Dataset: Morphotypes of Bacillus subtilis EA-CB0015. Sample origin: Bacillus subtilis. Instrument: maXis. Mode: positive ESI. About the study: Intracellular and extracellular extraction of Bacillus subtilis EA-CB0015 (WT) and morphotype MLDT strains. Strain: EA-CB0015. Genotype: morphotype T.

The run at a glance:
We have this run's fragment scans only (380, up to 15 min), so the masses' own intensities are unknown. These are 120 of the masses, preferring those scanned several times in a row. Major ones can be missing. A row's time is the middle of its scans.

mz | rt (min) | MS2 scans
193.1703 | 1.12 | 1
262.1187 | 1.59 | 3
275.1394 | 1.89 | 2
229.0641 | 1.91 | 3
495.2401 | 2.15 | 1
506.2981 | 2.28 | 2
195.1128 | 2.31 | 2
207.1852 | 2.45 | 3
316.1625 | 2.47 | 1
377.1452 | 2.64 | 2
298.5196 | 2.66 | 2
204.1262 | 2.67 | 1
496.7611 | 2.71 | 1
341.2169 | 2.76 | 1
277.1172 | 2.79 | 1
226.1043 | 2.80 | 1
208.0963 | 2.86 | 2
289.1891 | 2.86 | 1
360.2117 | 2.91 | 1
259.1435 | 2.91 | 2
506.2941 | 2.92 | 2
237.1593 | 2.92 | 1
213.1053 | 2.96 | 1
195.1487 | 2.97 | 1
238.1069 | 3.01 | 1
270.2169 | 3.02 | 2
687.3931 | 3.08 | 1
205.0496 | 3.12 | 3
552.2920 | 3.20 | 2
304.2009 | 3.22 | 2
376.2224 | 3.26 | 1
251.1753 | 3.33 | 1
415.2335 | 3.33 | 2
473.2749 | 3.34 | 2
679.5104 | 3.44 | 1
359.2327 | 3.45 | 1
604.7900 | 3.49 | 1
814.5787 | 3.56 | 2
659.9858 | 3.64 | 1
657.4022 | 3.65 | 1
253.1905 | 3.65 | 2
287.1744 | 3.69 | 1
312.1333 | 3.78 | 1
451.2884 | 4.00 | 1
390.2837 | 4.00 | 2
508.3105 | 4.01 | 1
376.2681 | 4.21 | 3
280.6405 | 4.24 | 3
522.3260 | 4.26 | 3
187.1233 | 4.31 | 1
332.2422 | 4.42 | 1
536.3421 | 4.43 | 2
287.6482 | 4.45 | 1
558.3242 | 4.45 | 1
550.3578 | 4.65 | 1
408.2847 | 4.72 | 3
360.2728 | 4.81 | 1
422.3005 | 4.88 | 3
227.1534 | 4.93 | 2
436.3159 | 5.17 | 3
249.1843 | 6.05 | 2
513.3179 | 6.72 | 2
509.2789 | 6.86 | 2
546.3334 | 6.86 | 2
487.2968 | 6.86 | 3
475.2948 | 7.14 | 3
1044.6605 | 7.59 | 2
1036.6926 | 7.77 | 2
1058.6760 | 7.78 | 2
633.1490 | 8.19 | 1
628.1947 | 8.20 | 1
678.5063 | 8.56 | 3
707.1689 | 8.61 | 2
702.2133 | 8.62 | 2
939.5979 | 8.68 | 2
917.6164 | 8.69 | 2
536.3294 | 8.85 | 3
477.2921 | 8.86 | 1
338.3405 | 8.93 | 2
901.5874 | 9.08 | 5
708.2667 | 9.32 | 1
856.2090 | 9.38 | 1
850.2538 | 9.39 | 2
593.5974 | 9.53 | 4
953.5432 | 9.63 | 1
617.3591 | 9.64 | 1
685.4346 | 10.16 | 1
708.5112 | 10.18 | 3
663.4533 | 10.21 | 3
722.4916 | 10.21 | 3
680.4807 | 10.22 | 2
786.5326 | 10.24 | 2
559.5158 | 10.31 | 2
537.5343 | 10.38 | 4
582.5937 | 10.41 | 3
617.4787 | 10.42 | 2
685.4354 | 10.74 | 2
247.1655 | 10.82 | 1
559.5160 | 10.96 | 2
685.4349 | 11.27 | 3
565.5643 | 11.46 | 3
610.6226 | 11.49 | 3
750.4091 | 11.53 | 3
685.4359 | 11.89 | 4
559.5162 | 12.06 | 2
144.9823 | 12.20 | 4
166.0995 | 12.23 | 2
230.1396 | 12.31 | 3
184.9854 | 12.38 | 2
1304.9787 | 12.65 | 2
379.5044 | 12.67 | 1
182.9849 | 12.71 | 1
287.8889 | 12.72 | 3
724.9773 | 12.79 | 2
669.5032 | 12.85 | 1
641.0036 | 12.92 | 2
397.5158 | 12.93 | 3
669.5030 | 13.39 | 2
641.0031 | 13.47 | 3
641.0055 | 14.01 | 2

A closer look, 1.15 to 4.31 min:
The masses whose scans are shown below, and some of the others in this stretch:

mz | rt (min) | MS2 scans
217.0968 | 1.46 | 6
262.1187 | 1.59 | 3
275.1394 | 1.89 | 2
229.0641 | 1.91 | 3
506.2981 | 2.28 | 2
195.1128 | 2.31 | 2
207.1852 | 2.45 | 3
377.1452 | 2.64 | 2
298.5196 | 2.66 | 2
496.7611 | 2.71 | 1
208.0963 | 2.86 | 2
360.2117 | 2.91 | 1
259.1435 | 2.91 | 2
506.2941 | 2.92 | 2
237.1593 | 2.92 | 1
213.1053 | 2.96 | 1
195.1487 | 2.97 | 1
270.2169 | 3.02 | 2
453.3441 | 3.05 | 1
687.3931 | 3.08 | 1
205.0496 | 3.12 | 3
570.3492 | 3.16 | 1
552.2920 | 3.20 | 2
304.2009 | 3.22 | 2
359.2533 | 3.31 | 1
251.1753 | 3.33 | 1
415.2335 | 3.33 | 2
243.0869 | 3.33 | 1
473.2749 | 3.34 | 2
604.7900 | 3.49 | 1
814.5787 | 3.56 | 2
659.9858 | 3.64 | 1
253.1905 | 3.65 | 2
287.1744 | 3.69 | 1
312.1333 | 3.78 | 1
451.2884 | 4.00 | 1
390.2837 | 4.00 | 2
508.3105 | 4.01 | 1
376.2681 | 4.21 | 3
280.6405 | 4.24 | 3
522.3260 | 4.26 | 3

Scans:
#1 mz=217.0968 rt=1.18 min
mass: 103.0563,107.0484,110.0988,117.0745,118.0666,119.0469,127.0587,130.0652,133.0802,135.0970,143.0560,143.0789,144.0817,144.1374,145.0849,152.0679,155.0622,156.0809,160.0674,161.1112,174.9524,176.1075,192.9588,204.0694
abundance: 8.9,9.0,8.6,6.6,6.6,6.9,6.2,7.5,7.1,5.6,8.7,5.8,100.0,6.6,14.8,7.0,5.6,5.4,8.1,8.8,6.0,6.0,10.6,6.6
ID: Ion C12H13N2O2+, likely [M+H]+ of C12H12N2O2; structure open.
Peak assignments:
  107.0484 = C7H7O+
  118.0666 = C8H8N+ (loss of C4H5NO2)
  130.0652 = C9H8N+ (loss of C3H5NO2)
  144.0817 = C10H10N+ (loss of C2H3NO2)
  155.0622 = C10H7N2+ (loss of C2H6O2)
  156.0809 = C11H10N+ (loss of CH3NO2)
Ranked candidates for C12H12N2O2 [M+H]+:
  0.10 N-[2-(1H-indol-3-yl)ethyl]-2-oxoacetamide, O=CC(=O)NCCc1c[nH]c2ccccc12
  0.90 something else

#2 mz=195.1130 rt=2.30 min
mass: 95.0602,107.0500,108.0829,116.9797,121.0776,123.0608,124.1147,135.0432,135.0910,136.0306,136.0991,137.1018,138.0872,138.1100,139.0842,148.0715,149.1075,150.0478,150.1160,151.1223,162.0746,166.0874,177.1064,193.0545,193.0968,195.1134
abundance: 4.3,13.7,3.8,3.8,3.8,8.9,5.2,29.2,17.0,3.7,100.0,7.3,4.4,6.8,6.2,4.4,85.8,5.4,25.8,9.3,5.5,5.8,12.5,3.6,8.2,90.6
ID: Composition C10H15N2O2+; not identified further.
Peak assignments:
  95.0602 = C5H7N2+
  107.0500 = C7H7O+ (loss of C3H8N2O)
  135.0432 = C8H7O2+ (loss of C2H8N2)
  135.0910 = C8H11N2+ (loss of C2H4O2)
  149.1075 = C9H13N2+ (loss of CH2O2)
  166.0874 = C9H12NO2+ (loss of CH3N)
  195.1134 = precursor

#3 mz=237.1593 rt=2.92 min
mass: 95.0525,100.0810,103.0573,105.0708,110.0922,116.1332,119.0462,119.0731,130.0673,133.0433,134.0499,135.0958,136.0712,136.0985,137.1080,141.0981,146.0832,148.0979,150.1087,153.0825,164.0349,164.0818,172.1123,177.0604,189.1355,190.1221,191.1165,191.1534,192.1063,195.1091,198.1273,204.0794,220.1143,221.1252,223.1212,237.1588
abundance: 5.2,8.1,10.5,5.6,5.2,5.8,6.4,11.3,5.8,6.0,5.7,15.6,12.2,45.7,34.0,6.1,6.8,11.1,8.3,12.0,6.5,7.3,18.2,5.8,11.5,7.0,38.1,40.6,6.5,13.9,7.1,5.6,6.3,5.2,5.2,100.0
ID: Ion formula probably C13H21N2O2+.

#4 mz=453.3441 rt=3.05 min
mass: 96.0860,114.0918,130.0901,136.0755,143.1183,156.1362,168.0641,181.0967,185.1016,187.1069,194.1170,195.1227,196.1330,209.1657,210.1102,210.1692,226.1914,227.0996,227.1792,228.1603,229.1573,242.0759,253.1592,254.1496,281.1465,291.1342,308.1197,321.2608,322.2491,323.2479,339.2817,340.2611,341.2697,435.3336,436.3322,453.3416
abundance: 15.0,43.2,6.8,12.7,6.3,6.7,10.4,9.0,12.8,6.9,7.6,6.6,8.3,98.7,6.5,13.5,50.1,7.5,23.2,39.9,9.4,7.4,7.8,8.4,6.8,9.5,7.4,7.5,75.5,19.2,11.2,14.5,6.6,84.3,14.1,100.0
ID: Composition C24H45N4O4+; not identified further. Likely class: Lactams.
Peak assignments:
  114.0918 = C6H12NO+
  136.0755 = C8H10NO+
  143.1183 = C7H15N2O+
  181.0967 = C9H13N2O2+
  187.1069 = C8H15N2O3+
  194.1170 = C11H16NO2+
  196.1330 = C11H18NO2+
  209.1657 = C12H21N2O+
  226.1914 = C12H24N3O+
  227.1792 = C17H23+
  228.1603 = C12H22NO3+
  254.1496 = C12H20N3O3+
  322.2491 = C18H32N3O2+
  339.2817 = C23H35N2+
  340.2611 = C18H34N3O3+
  435.3336 = C24H43N4O3+ (loss of H2O)
  453.3416 = precursor

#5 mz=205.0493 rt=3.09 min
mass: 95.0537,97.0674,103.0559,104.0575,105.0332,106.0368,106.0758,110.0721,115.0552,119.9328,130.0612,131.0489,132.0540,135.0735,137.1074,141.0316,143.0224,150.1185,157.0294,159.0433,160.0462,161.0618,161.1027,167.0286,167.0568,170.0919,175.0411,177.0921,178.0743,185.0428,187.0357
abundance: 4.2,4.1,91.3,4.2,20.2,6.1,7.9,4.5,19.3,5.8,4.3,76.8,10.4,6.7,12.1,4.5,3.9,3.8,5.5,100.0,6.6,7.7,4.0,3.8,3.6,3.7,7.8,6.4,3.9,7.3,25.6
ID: Ion C11H9O4+, likely [M+H]+ of C11H8O4; structure open.
Peak assignments:
  103.0559 = C8H7+
  105.0332 = C7H5O+
  115.0552 = C9H7+ (loss of C2H2O4)
  131.0489 = C9H7O+ (loss of C2H2O3)
  159.0433 = C10H7O2+ (loss of CH2O2)
Ranked candidates for C11H8O4 [M+H]+:
  0.35 2-(2-oxochromen-8-yl)acetic acid, O=C(O)Cc1cccc2ccc(=O)oc12
  0.04 2-(1-oxoisochromen-3-yl)acetic acid, O=C(O)Cc1cc2ccccc2c(=O)o1
  0.03 Spirodilactone, O=C1CCC2(O1)OC(=O)c1ccccc12
  0.58 something else

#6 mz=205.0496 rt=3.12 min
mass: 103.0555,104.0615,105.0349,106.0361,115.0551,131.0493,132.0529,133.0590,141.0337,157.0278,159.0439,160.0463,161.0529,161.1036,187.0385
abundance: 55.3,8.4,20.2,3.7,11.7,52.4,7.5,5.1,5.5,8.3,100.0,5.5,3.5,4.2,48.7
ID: Ion C11H9O4+, likely [M+H]+ of C11H8O4; structure open.
Peak assignments:
  103.0555 = C8H7+
  105.0349 = C7H5O+
  115.0551 = C9H7+ (loss of C2H2O4)
  131.0493 = C9H7O+ (loss of C2H2O3)
  159.0439 = C10H7O2+ (loss of CH2O2)
  187.0385 = C11H7O3+ (loss of H2O)

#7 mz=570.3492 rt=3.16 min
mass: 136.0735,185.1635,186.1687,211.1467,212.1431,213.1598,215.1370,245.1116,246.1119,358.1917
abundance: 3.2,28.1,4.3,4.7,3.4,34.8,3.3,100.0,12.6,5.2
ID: Ion C27H48N5O8+, likely [M+H]+ of C27H47N5O8; structure open. Likely class: Polypeptides.
Peak assignments:
  213.1598 = C11H21N2O2+
  245.1116 = C5H17N4O7+
  246.1119 = C14H16NO3+
  358.1917 = C11H28N5O8+

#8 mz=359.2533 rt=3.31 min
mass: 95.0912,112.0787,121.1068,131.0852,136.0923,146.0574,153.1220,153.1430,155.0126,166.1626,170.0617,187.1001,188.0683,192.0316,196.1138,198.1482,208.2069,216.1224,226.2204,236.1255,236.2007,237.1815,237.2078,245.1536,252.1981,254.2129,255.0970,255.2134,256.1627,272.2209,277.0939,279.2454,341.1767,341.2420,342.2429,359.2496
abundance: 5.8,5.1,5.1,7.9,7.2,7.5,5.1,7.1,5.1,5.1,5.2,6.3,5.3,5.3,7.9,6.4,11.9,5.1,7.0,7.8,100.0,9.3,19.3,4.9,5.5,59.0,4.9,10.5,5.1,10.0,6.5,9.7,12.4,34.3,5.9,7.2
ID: Ion C18H35N2O5+; neutral C18H34N2O5, RDBE 3; structure open.
Peak assignments:
  131.0852 = C10H11+
  170.0617 = C11H8NO+
  196.1138 = C14H14N+
  198.1482 = C11H20NO2+
  208.2069 = C14H26N+
  216.1224 = C10H18NO4+
  236.2007 = C15H26NO+
  237.1815 = C10H25N2O4+
  245.1536 = C16H21O2+
  252.1981 = C15H26NO2+
  254.2129 = C15H28NO2+
  272.2209 = C15H30NO3+ (loss of C3H5NO2)
  279.2454 = C17H31N2O+ (loss of CH4O4)
  341.2420 = C18H33N2O4+ (loss of H2O)

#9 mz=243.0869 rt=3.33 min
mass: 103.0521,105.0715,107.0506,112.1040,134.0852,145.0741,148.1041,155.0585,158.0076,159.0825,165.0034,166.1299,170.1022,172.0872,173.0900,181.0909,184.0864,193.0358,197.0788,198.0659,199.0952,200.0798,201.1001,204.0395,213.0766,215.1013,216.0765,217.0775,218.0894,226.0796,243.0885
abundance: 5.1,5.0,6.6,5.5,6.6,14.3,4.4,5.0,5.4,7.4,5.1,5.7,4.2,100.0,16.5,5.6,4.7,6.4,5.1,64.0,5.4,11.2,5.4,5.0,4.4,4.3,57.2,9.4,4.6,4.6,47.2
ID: Likely lumichrome, Cc1cc2nc3[nH]c(=O)[nH]c(=O)c3nc2cc1C (C12H10N4O2, [M+H]+). Likely class: Pteridines and derivatives. A better scan would help confirm this.
Peak assignments:
  105.0715 = C8H9+
  107.0506 = C7H7O+
  172.0872 = C10H10N3+ (loss of C2HNO2)
  184.0864 = C11H10N3+ (loss of CHNO2)
  198.0659 = C11H8N3O+ (loss of CH3NO)
  213.0766 = C11H9N4O+ (loss of CH2O)
  216.0765 = C11H10N3O2+ (loss of HCN)
  243.0885 = precursor
Ranked candidates for C12H10N4O2 [M+H]+:
  0.83 lumichrome, Cc1cc2nc3[nH]c(=O)[nH]c(=O)c3nc2cc1C
  0.17 something else

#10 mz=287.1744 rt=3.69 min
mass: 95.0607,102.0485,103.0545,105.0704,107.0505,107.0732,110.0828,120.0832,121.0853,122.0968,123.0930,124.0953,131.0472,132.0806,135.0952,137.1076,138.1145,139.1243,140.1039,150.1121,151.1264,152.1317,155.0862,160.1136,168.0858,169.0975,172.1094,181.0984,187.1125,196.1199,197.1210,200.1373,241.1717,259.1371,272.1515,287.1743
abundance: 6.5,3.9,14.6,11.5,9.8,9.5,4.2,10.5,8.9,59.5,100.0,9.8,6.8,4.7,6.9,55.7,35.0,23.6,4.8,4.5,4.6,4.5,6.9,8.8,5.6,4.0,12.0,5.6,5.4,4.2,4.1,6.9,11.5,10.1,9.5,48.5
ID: Ion C17H23N2O2+, likely [M+H]+ of C17H22N2O2; structure open. Likely class: Carboxylic acids and derivatives.
Peak assignments:
  95.0607 = C5H7N2+
  103.0545 = C8H7+
  105.0704 = C8H9+
  107.0505 = C7H7O+
  122.0968 = C8H12N+
  123.0930 = C7H11N2+
  132.0806 = C9H10N+
  137.1076 = C8H13N2+
  139.1243 = C8H15N2+
  155.0862 = C12H11+
  160.1136 = C11H14N+
  169.0975 = C8H13N2O2+
  181.0984 = C9H13N2O2+
  187.1125 = C13H15O+
  241.1717 = C16H21N2+ (loss of CH2O2)
  287.1743 = precursor

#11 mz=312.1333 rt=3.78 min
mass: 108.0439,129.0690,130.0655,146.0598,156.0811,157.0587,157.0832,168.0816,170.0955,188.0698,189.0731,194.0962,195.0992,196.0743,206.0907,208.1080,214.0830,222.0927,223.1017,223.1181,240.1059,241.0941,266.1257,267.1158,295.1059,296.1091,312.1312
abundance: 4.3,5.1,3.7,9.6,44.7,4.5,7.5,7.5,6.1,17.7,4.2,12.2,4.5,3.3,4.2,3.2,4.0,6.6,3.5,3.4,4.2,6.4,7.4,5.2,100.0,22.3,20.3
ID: Composition C17H18N3O3+; not identified further.
Peak assignments:
  108.0439 = C6H6NO+
  129.0690 = C10H9+
  146.0598 = C9H8NO+
  156.0811 = C11H10N+
  168.0816 = C12H10N+
  170.0955 = C12H12N+
  188.0698 = C11H10NO2+
  194.0962 = C14H12N+
  222.0927 = C15H12NO+ (loss of C2H6N2O2)
  267.1158 = C16H15N2O2+ (loss of CH3NO)
  295.1059 = C17H15N2O3+ (loss of NH3)

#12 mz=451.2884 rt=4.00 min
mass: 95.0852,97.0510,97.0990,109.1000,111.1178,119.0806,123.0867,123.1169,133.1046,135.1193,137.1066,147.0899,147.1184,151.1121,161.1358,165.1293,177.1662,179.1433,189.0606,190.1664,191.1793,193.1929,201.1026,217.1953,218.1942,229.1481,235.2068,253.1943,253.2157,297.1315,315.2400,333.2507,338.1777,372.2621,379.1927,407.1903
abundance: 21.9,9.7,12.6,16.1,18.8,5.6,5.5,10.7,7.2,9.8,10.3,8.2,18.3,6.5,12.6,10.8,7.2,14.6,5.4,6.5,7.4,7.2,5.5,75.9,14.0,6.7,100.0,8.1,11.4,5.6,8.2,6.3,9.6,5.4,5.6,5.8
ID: Fragments with one fitting formula: 165.1293 C11H17O+, 119.0806 C4H11N2O2+, 111.1178 C8H15+. No formula scored well. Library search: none.

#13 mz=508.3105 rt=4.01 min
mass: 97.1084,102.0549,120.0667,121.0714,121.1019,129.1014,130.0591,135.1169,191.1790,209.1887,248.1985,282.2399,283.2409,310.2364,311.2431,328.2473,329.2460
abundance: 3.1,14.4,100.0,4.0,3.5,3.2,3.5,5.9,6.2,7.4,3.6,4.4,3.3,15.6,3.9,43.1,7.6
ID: Ion C24H46NO10+, likely [M+H]+ of C24H45NO10; structure open.
Peak assignments:
  102.0549 = C4H8NO2+
  120.0667 = C4H10NO3+
  135.1169 = C10H15+
  191.1790 = C14H23+
  209.1887 = C14H25O+
  310.2364 = C18H32NO3+
  328.2473 = C18H34NO4+
  329.2460 = C22H33O2+

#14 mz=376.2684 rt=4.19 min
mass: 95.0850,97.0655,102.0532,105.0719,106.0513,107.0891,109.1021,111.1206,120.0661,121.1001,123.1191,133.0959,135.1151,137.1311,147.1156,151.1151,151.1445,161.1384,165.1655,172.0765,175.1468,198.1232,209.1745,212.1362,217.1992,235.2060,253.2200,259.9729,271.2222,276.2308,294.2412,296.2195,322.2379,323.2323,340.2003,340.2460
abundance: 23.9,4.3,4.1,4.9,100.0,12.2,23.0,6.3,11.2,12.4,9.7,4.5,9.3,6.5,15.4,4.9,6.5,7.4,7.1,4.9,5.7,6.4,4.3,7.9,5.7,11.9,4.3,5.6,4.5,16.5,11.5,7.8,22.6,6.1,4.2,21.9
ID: Ion C19H38NO6+, likely [M+H]+ of C19H37NO6; structure open.
Peak assignments:
  95.0850 = C7H11+
  97.0655 = C6H9O+
  106.0513 = C3H8NO3+
  109.1021 = C8H13+
  120.0661 = C4H10NO3+
  121.1001 = C9H13+
  165.1655 = C12H21+
  172.0765 = C11H10NO+
  235.2060 = C16H27O+
  294.2412 = C18H32NO2+
  322.2379 = C19H32NO3+ (loss of 3 H2O)
Ranked candidates for C19H37NO6 [M+H]+:
  0.07 O=C(CCCCCCCC(O)CCCCCCCO)NC(CO)C(=O)O (in silico)
  0.07 O=C(CCCCCCCCC(O)CCCCCCO)NC(CO)C(=O)O (in silico)
  0.86 something else

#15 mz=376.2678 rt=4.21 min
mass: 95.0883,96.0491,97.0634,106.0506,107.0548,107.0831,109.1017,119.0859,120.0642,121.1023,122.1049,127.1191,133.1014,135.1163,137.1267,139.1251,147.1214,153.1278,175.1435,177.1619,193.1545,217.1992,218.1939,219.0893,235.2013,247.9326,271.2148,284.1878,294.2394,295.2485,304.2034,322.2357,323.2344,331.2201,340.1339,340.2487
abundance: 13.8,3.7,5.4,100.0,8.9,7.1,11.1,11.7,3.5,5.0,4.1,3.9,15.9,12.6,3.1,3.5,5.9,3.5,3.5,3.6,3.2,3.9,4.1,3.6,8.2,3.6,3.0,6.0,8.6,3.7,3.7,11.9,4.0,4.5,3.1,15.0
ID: Ion C19H38NO6+, likely [M+H]+ of C19H37NO6; structure open.
Peak assignments:
  106.0506 = C3H8NO3+
  109.1017 = C8H13+
  119.0859 = C9H11+
  121.1023 = C9H13+
  133.1014 = C10H13+
  135.1163 = C10H15+
  340.2487 = C19H34NO4+ (loss of 2 H2O)
Ranked candidates for C19H37NO6 [M+H]+:
  0.07 O=C(CCCCCCCC(O)CCCCCCCO)NC(CO)C(=O)O (in silico)
  0.07 O=C(CCCCCCCCC(O)CCCCCCO)NC(CO)C(=O)O (in silico)
  0.86 something else

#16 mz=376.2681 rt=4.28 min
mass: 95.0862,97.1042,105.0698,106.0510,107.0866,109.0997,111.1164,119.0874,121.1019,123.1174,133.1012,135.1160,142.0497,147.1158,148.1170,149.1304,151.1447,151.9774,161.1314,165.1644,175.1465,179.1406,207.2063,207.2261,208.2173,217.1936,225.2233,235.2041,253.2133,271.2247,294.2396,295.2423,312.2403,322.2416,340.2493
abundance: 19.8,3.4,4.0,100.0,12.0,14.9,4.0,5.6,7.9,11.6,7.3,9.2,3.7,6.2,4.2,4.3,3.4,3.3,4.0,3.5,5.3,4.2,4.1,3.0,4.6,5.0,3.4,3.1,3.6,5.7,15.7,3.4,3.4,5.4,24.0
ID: Ion C19H38NO6+, likely [M+H]+ of C19H37NO6; structure open.
Peak assignments:
  95.0862 = C7H11+
  105.0698 = C8H9+
  106.0510 = C3H8NO3+
  107.0866 = C8H11+
  111.1164 = C8H15+
  121.1019 = C9H13+
  123.1174 = C9H15+
  133.1012 = C10H13+
  135.1160 = C10H15+
  147.1158 = C11H15+
  340.2493 = C19H34NO4+ (loss of 2 H2O)
Ranked candidates for C19H37NO6 [M+H]+:
  0.07 O=C(CCCCCCCC(O)CCCCCCCO)NC(CO)C(=O)O (in silico)
  0.07 O=C(CCCCCCCCC(O)CCCCCCO)NC(CO)C(=O)O (in silico)
  0.86 something else

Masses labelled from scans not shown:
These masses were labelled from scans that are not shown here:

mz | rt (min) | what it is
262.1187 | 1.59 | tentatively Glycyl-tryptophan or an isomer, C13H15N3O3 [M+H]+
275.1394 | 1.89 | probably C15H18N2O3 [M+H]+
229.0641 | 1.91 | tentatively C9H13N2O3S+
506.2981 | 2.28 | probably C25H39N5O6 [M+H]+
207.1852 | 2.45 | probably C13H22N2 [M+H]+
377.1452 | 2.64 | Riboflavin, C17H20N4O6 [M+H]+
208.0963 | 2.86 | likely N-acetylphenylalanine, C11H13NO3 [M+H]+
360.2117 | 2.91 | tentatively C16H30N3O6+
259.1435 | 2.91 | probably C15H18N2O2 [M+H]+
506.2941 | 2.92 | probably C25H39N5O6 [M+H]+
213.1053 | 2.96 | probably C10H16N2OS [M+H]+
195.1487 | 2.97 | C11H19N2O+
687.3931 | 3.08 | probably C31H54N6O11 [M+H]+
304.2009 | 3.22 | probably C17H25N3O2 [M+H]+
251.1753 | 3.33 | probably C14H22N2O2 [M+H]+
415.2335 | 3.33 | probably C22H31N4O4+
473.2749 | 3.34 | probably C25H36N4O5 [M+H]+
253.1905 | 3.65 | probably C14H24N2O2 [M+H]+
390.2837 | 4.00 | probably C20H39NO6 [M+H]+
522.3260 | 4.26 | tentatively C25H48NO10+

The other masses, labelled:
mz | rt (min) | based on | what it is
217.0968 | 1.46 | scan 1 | probably C12H12N2O2 [M+H]+
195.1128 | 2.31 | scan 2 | C10H15N2O2+
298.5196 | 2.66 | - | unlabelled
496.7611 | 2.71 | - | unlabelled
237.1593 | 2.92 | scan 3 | tentatively C13H21N2O2+
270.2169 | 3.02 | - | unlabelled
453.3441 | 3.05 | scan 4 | C24H45N4O4+
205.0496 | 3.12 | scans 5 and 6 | probably C11H8O4 [M+H]+
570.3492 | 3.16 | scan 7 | probably C27H47N5O8 [M+H]+
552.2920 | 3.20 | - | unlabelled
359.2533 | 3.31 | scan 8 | C18H35N2O5+
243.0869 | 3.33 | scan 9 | likely lumichrome, C12H10N4O2 [M+H]+
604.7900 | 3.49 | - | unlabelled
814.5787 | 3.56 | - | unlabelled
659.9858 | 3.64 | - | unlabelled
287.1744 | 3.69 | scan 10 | probably C17H22N2O2 [M+H]+
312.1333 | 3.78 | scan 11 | C17H18N3O3+
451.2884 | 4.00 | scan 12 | unlabelled
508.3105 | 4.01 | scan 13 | probably C24H45NO10 [M+H]+
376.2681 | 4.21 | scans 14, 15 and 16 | probably C19H37NO6 [M+H]+
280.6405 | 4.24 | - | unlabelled